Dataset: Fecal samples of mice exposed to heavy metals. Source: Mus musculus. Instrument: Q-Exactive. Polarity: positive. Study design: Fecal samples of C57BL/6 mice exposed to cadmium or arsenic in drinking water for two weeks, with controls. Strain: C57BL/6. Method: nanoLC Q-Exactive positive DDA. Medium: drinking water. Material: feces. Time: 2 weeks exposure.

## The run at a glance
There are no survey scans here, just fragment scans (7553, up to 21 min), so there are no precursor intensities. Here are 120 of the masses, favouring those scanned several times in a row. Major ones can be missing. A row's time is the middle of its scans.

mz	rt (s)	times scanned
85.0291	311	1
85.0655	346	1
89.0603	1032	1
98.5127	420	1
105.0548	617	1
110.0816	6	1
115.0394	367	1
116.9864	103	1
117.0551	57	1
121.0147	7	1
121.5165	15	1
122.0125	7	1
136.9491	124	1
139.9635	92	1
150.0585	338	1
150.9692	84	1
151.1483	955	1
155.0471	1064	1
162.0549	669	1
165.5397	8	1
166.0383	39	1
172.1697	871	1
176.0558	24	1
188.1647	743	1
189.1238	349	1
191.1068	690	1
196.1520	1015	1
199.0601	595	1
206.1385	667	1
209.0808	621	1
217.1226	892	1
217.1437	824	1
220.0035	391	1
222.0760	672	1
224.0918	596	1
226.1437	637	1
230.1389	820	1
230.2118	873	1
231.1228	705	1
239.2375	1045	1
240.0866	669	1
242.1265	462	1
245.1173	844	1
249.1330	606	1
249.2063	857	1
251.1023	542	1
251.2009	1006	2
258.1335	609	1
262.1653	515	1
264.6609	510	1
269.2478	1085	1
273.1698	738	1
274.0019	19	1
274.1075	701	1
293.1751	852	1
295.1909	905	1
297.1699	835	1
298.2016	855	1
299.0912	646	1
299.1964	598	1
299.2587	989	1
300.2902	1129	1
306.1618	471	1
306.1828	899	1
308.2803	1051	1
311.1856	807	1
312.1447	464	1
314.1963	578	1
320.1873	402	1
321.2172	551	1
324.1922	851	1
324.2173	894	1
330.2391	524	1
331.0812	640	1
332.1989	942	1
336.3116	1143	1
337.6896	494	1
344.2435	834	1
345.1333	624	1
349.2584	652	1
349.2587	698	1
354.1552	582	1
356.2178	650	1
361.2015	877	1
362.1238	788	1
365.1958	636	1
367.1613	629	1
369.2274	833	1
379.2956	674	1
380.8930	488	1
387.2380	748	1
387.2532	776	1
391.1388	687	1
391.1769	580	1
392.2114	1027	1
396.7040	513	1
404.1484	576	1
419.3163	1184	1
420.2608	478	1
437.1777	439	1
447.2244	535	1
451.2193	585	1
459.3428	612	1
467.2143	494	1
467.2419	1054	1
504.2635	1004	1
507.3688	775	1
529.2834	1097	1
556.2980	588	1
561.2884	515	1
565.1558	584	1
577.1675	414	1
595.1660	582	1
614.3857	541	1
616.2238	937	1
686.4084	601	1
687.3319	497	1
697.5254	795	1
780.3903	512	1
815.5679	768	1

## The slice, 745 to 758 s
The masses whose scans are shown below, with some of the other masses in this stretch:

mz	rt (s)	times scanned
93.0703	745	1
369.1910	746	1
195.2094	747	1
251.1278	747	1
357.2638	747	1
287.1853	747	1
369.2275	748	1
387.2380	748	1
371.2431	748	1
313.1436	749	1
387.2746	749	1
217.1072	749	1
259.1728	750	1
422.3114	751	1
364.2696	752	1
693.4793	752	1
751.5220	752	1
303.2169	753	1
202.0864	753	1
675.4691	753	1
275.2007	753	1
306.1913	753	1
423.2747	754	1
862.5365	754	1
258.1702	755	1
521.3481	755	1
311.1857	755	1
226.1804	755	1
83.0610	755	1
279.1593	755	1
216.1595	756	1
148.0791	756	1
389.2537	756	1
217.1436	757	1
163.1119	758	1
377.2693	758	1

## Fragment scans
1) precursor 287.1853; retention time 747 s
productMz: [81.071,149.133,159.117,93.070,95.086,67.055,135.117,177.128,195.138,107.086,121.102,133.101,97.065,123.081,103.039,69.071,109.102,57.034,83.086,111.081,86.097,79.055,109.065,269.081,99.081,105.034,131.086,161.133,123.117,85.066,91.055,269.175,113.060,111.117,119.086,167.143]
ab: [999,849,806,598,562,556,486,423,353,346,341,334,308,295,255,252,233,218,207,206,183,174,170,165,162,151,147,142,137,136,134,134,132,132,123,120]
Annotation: Losses from the precursor: H2O to 269.175. Small ions: 149.133 C11H17+, 135.117 C10H15+, 123.117 C9H15+, 121.102 C9H13+, 113.060 C6H9O2+, 111.117 C8H15+, 111.081 C7H11O+, 109.102 C8H13+, 107.086 C8H11+, 103.039 C4H7O3+, 99.081 C6H11O+, 97.065 C6H9O+, 95.086 C7H11+, 93.070 C7H9+, 91.055 C7H7+, 86.097 C5H12N+, 85.066 C5H9O+, 83.086 C6H11+, 81.071 C6H9+, 79.055 C6H7+, 69.071 C5H9+, 67.055 C5H7+, 57.034 C3H5O+. Formula: undetermined. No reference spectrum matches.

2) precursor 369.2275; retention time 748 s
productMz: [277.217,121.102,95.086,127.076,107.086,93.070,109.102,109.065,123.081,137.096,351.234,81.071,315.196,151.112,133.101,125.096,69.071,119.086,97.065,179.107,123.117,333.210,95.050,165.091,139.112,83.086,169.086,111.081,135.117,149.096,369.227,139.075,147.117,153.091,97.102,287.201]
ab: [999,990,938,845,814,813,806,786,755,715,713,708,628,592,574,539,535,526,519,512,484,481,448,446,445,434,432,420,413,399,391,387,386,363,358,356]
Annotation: Likely formula C20H32O6 ([M+H]+, ion C20H33O6+). Estimated probability 0.78.
Assigned peaks: 69.071 C5H9+; 81.071 C6H9+; 83.086 C6H11+; 93.070 C7H9+; 95.050 C6H7O+; 95.086 C7H11+; 97.065 C6H9O+; 97.102 C7H13+; 107.086 C8H11+; 109.065 C7H9O+; 109.102 C8H13+; 111.081 C7H11O+; 119.086 C9H11+; 121.102 C9H13+; 123.081 C8H11O+; 123.117 C9H15+; 125.096 C8H13O+; 127.076 C7H11O2+; 133.101 C10H13+; 135.117 C10H15+; 137.096 C9H13O+; 139.075 C8H11O2+; 139.112 C9H15O+; 147.117 C11H15+; 149.096 C10H13O+; 151.112 C10H15O+; 153.091 C9H13O2+; 165.091 C10H13O2+; 169.086 C9H13O3+; 179.107 C11H15O2+; 277.217 C18H29O2+ loss of C2H4O4; 287.201 C19H27O2+; 315.196 C20H27O3+ loss of 3 H2O; 369.227 C20H33O6+ precursor

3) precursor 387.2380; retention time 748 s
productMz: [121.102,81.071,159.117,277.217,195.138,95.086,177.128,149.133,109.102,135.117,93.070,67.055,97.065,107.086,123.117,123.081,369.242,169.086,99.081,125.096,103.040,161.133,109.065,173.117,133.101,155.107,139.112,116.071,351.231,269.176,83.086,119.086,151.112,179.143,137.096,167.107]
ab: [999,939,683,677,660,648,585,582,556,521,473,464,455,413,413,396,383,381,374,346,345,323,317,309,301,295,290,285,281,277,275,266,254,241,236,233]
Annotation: Tentative composition C20H35O7+. Another ion of the same compound would help confirm this. Estimated probability 0.90.
Assigned peaks: 67.055 C5H7+; 81.071 C6H9+; 83.086 C6H11+; 93.070 C7H9+; 95.086 C7H11+; 97.065 C6H9O+; 99.081 C6H11O+; 103.040 C4H7O3+; 107.086 C8H11+; 109.065 C7H9O+; 109.102 C8H13+; 119.086 C9H11+; 121.102 C9H13+; 123.081 C8H11O+; 123.117 C9H15+; 125.096 C8H13O+; 133.101 C10H13+; 135.117 C10H15+; 137.096 C9H13O+; 139.112 C9H15O+; 149.133 C11H17+; 151.112 C10H15O+; 155.107 C9H15O2+; 159.117 C12H15+; 161.133 C12H17+; 167.107 C10H15O2+; 169.086 C9H13O3+; 173.117 C9H17O3+; 177.128 C12H17O+; 179.143 C12H19O+; 195.138 C12H19O2+; 269.176 C15H25O4+; 277.217 C18H29O2+

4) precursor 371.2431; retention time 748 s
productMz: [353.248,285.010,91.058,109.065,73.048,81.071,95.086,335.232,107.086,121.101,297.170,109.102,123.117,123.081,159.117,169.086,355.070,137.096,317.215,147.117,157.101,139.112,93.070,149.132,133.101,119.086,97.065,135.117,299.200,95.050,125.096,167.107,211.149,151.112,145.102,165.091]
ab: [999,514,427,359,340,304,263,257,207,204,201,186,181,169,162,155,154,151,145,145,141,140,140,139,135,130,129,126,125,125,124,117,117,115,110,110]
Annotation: Tentative composition C20H35O6+. Estimated probability 0.59.
Assigned peaks: 81.071 C6H9+; 93.070 C7H9+; 95.050 C6H7O+; 95.086 C7H11+; 97.065 C6H9O+; 107.086 C8H11+; 109.065 C7H9O+; 109.102 C8H13+; 119.086 C9H11+; 121.101 C9H13+; 123.081 C8H11O+; 123.117 C9H15+; 125.096 C8H13O+; 133.101 C10H13+; 135.117 C10H15+; 137.096 C9H13O+; 139.112 C9H15O+; 145.102 C11H13+; 147.117 C11H15+; 149.132 C11H17+; 151.112 C10H15O+; 157.101 C12H13+; 159.117 C12H15+; 165.091 C10H13O2+; 167.107 C10H15O2+; 169.086 C9H13O3+; 297.170 C16H25O5+ loss of C4H10O

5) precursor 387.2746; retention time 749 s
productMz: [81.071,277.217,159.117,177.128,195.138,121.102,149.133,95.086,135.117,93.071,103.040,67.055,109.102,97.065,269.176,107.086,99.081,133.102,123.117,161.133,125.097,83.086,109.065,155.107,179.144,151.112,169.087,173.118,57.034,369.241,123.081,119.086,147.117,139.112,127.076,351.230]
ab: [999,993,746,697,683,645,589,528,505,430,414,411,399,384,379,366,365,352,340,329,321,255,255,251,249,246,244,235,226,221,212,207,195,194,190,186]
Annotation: A weak lead: MG 18:2;O2, C21H38O6, [M+H]+. Estimated probability 0.51.
Assigned peaks: 57.034 C3H5O+; 67.055 C5H7+; 81.071 C6H9+; 83.086 C6H11+; 93.071 C7H9+; 95.086 C7H11+; 97.065 C6H9O+; 99.081 C6H11O+; 103.040 C4H7O3+; 107.086 C8H11+; 109.065 C7H9O+; 109.102 C8H13+; 119.086 C9H11+; 121.102 C9H13+; 123.081 C8H11O+; 123.117 C9H15+; 125.097 C8H13O+; 127.076 C7H11O2+; 133.102 C10H13+; 135.117 C10H15+; 139.112 C9H15O+; 147.117 C11H15+; 149.133 C11H17+; 151.112 C10H15O+; 155.107 C9H15O2+; 159.117 C12H15+; 161.133 C12H17+; 169.087 C9H13O3+; 173.118 C9H17O3+; 177.128 C12H17O+; 179.144 C12H19O+; 195.138 C12H19O2+; 269.176 C15H25O4+; 277.217 C18H29O2+

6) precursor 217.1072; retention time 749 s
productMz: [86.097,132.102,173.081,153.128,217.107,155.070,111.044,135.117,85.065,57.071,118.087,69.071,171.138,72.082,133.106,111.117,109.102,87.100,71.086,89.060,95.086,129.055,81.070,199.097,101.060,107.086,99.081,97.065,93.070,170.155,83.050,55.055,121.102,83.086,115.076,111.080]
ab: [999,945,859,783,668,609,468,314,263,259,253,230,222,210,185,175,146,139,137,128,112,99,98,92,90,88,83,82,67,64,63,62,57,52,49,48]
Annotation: Losses from the precursor: C5H8O4 to 85.065. Small ions: 111.117 C8H15+, 109.102 C8H13+, 107.086 C8H11+, 101.060 C5H9O2+, 99.081 C6H11O+, 97.065 C6H9O+, 95.086 C7H11+, 93.070 C7H9+, 89.060 C4H9O2+, 86.097 C5H12N+, 85.065 C5H9O+, 83.086 C6H11+, 83.050 C5H7O+, 81.070 C6H9+, 72.082 C4H10N+, 71.086 C5H11+, 69.071 C5H9+, 57.071 C4H9+, 55.055 C4H7+. Formula: undetermined. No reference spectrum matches.

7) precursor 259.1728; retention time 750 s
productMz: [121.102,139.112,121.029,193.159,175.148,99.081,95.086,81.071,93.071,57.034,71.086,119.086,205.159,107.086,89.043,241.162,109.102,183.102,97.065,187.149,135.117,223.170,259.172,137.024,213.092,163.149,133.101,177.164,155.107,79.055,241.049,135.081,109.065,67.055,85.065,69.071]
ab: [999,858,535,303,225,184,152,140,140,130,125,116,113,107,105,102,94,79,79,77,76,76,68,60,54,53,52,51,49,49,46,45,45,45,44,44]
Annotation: Losses from the precursor: H2O to 241.162. Ranked ion formulas (unconfirmed): C14H27O2S+ 0.71. Assuming C14H27O2S+: fragments: 241.162 C14H25OS+, 223.170 C14H23O2+, 205.159 C14H21O+, 193.159 C13H21O+, 187.149 C14H19+, 177.164 C13H21+, 175.148 C13H19+, 163.149 C12H19+, 155.107 C9H15O2+, 139.112 C9H15O+, 135.117 C10H15+, 135.081 C9H11O+, 133.101 C10H13+, 121.102 C9H13+, 119.086 C9H11+, 109.102 C8H13+, 109.065 C7H9O+, 107.086 C8H11+, 99.081 C6H11O+, 97.065 C6H9O+, 95.086 C7H11+, 93.071 C7H9+, 89.043 C4H9S+, 85.065 C5H9O+, 81.071 C6H9+, 79.055 C6H7+, 71.086 C5H11+, 69.071 C5H9+, 67.055 C5H7+, 57.034 C3H5O+. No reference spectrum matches.

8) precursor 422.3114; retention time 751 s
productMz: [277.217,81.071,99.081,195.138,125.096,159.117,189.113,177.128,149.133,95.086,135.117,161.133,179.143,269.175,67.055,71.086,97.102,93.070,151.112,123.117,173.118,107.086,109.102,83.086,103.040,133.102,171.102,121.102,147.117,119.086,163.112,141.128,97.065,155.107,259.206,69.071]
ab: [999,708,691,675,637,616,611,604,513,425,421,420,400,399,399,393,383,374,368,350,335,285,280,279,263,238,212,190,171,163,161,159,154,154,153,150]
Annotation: Likely the lipid MG 18:1;O3 (C21H40O7, [M+NH4]+). Estimated probability 0.84.
Assigned peaks: 67.055 C5H7+; 69.071 C5H9+; 71.086 C5H11+; 81.071 C6H9+; 83.086 C6H11+; 93.070 C7H9+; 95.086 C7H11+; 97.065 C6H9O+; 97.102 C7H13+; 99.081 C6H11O+; 103.040 C4H7O3+; 107.086 C8H11+; 109.102 C8H13+; 119.086 C9H11+; 121.102 C9H13+; 123.117 C9H15+; 125.096 C8H13O+; 133.102 C10H13+; 135.117 C10H15+; 141.128 C9H17O+; 147.117 C11H15+; 149.133 C11H17+; 151.112 C10H15O+; 155.107 C9H15O2+; 159.117 C12H15+; 161.133 C12H17+; 163.112 C11H15O+; 171.102 C9H15O3+; 173.118 C9H17O3+; 177.128 C12H17O+; 179.143 C12H19O+; 189.113 C9H17O4+; 195.138 C12H19O2+; 259.206 C18H27O+; 277.217 C18H29O2+

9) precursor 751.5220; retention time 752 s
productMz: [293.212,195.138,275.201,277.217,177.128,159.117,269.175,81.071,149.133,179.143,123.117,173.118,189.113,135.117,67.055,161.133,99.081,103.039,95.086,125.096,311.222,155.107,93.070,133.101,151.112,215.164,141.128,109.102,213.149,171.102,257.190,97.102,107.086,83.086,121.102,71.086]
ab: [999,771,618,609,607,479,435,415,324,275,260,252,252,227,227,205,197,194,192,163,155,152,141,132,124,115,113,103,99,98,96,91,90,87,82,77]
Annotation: Small ions: 161.133 C12H17+, 159.117 C12H15+, 149.133 C11H17+, 135.117 C10H15+, 133.101 C10H13+, 123.117 C9H15+, 121.102 C9H13+, 109.102 C8H13+, 107.086 C8H11+, 103.039 C4H7O3+, 99.081 C6H11O+, 97.102 C7H13+, 95.086 C7H11+, 93.070 C7H9+, 83.086 C6H11+, 81.071 C6H9+, 71.086 C5H11+, 67.055 C5H7+. Ranked ion formulas (unconfirmed): C39H75O13+ 0.46. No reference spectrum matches.

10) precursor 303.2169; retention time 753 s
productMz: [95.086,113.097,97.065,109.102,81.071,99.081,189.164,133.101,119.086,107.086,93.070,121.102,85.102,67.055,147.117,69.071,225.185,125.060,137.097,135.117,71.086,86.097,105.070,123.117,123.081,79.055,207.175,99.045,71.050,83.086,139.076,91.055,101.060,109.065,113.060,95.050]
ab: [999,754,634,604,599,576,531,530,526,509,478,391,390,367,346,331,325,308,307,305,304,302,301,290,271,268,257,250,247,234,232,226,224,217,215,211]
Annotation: Small ions: 123.117 C9H15+, 113.097 C7H13O+, 113.060 C6H9O2+, 109.102 C8H13+, 101.060 C5H9O2+, 99.081 C6H11O+, 99.045 C5H7O2+, 97.065 C6H9O+, 95.086 C7H11+, 95.050 C6H7O+, 93.070 C7H9+, 91.055 C7H7+, 86.097 C5H12N+, 85.102 C6H13+, 83.086 C6H11+, 81.071 C6H9+, 79.055 C6H7+, 71.086 C5H11+, 71.050 C4H7O+, 69.071 C5H9+, 67.055 C5H7+. Formula: undetermined. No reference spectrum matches.

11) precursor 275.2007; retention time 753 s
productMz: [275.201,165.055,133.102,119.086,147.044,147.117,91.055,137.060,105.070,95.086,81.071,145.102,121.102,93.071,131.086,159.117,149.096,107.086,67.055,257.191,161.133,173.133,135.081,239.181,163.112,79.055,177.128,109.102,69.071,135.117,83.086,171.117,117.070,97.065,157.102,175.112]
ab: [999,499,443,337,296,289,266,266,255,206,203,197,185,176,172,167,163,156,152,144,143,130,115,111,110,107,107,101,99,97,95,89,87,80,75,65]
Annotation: Ion formula C18H27O2+; adduct and structure open. Estimated probability 0.99.
Assigned peaks: 67.055 C5H7+; 69.071 C5H9+; 79.055 C6H7+; 81.071 C6H9+; 83.086 C6H11+; 91.055 C7H7+; 93.071 C7H9+; 95.086 C7H11+; 97.065 C6H9O+; 105.070 C8H9+; 107.086 C8H11+; 109.102 C8H13+; 117.070 C9H9+; 119.086 C9H11+; 121.102 C9H13+; 131.086 C10H11+; 133.102 C10H13+; 135.081 C9H11O+; 135.117 C10H15+; 137.060 C8H9O2+; 145.102 C11H13+; 147.044 C9H7O2+; 147.117 C11H15+; 149.096 C10H13O+; 157.102 C12H13+; 159.117 C12H15+; 161.133 C12H17+; 163.112 C11H15O+; 171.117 C13H15+; 173.133 C13H17+; 175.112 C12H15O+; 177.128 C12H17O+ loss of C6H10O; 239.181 C18H23+ loss of 2 H2O; 257.191 C18H25O+ loss of H2O; 275.201 C18H27O2+ precursor

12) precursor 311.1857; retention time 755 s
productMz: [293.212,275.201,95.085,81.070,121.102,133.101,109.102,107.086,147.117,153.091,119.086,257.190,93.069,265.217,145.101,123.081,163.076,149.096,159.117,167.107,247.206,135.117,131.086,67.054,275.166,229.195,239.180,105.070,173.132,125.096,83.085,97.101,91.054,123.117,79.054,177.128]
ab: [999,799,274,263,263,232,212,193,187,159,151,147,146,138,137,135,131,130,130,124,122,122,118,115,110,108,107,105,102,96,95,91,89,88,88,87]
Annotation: Tentative composition C17H27O5+. Estimated probability 0.78.
Assigned peaks: 67.054 C5H7+; 79.054 C6H7+; 81.070 C6H9+; 83.085 C6H11+; 91.054 C7H7+; 93.069 C7H9+; 95.085 C7H11+; 105.070 C8H9+; 107.086 C8H11+; 109.102 C8H13+; 119.086 C9H11+; 121.102 C9H13+; 123.081 C8H11O+; 123.117 C9H15+; 125.096 C8H13O+; 131.086 C10H11+; 133.101 C10H13+; 135.117 C10H15+; 145.101 C11H13+; 147.117 C11H15+; 149.096 C10H13O+; 153.091 C9H13O2+; 159.117 C12H15+; 163.076 C10H11O2+; 167.107 C10H15O2+; 177.128 C12H17O+; 275.166 C17H23O3+ loss of 2 H2O

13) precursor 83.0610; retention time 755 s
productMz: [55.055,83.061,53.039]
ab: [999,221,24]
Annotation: Tentative composition C4H7N2+.

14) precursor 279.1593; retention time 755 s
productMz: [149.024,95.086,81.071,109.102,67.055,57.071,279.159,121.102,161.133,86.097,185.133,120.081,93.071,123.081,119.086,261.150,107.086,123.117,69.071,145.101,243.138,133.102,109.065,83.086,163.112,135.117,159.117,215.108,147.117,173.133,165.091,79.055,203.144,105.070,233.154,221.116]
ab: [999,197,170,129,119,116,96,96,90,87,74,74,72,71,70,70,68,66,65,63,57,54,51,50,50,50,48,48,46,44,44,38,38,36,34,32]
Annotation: Tentatively Dibutyl phthalate, CCCCOC(=O)c1ccccc1C(=O)OCCCC or a related isomer (C16H22O4, [M+H]+). Estimated probability 0.63. Likely class: Benzene and substituted derivatives.
Assigned peaks: 57.071 C4H9+; 67.055 C5H7+; 69.071 C5H9+; 81.071 C6H9+; 83.086 C6H11+; 93.071 C7H9+; 95.086 C7H11+; 107.086 C8H11+; 109.065 C7H9O+; 109.102 C8H13+; 119.086 C9H11+; 121.102 C9H13+; 123.081 C8H11O+; 123.117 C9H15+; 133.102 C10H13+; 135.117 C10H15+; 145.101 C11H13+; 147.117 C11H15+; 149.024 C8H5O3+; 159.117 C12H15+; 161.133 C12H17+; 163.112 C11H15O+; 165.091 C10H13O2+; 173.133 C13H17+; 185.133 C14H17+ loss of C2H6O4; 215.108 C14H15O2+; 243.138 C16H19O2+ loss of 2 H2O; 261.150 C16H21O3+ loss of H2O; 279.159 C16H23O4+ precursor

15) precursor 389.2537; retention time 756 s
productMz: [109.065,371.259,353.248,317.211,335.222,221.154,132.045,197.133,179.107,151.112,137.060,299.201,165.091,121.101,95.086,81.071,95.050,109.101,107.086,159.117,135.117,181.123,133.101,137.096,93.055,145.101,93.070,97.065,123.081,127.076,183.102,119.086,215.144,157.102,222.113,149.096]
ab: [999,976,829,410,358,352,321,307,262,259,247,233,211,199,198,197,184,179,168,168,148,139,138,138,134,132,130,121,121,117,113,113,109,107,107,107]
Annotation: Losses from the precursor: 3 H2O to 335.222. Small ions: 159.117 C12H15+, 157.102 C12H13+, 145.101 C11H13+, 135.117 C10H15+, 133.101 C10H13+, 121.101 C9H13+, 119.086 C9H11+, 109.101 C8H13+, 107.086 C8H11+, 97.065 C6H9O+, 95.086 C7H11+, 95.050 C6H7O+, 93.070 C7H9+, 93.055 C3H9O3+, 81.071 C6H9+. Formula: undetermined. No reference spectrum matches.

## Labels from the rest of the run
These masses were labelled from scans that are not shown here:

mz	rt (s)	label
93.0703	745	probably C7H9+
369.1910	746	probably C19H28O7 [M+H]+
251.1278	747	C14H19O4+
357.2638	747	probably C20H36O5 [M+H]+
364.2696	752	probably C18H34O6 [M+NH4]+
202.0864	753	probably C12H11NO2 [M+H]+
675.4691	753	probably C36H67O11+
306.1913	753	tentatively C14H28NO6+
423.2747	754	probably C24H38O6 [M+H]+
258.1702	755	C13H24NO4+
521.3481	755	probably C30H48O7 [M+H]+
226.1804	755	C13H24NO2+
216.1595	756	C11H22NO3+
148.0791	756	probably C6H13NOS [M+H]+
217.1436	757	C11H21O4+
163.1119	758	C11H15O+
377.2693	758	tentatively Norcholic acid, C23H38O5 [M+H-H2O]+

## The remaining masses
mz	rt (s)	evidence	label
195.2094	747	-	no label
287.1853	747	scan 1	no label
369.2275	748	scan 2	probably C20H32O6 [M+H]+
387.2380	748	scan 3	tentatively C20H35O7+
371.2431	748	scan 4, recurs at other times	tentatively C20H35O6+ (perhaps background, or a peak's tail)
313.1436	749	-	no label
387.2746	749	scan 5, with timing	tentatively MG 18:2;O2, C21H38O6 [M+H]+, though it may just be [M+H-H2O]+ of the molecule that gives 422.3114 (likely MG 18:1;O3)
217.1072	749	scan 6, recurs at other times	no label (perhaps background, or a peak's tail)
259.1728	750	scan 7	no label
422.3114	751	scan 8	likely MG 18:1;O3, C21H40O7 [M+NH4]+
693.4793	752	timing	probably [2M+H]+ of the molecule that gives 364.2696 (C18H34O6)
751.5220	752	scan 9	no label
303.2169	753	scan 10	no label
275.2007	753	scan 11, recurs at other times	C18H27O2+ (perhaps background, or a peak's tail)
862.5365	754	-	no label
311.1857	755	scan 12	tentatively C17H27O5+
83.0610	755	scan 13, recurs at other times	tentatively C4H7N2+ (perhaps background, or a peak's tail)
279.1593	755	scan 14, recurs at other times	tentatively Dibutyl phthalate or an isomer, C16H22O4 [M+H]+, usually a lab contaminant (perhaps background, or a peak's tail)
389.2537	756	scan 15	no label

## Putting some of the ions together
- At 752 s, 2 masses probably come from one molecule, C18H34O6: 364.2696 [M+NH4]+ and 693.4793 [2M+H]+.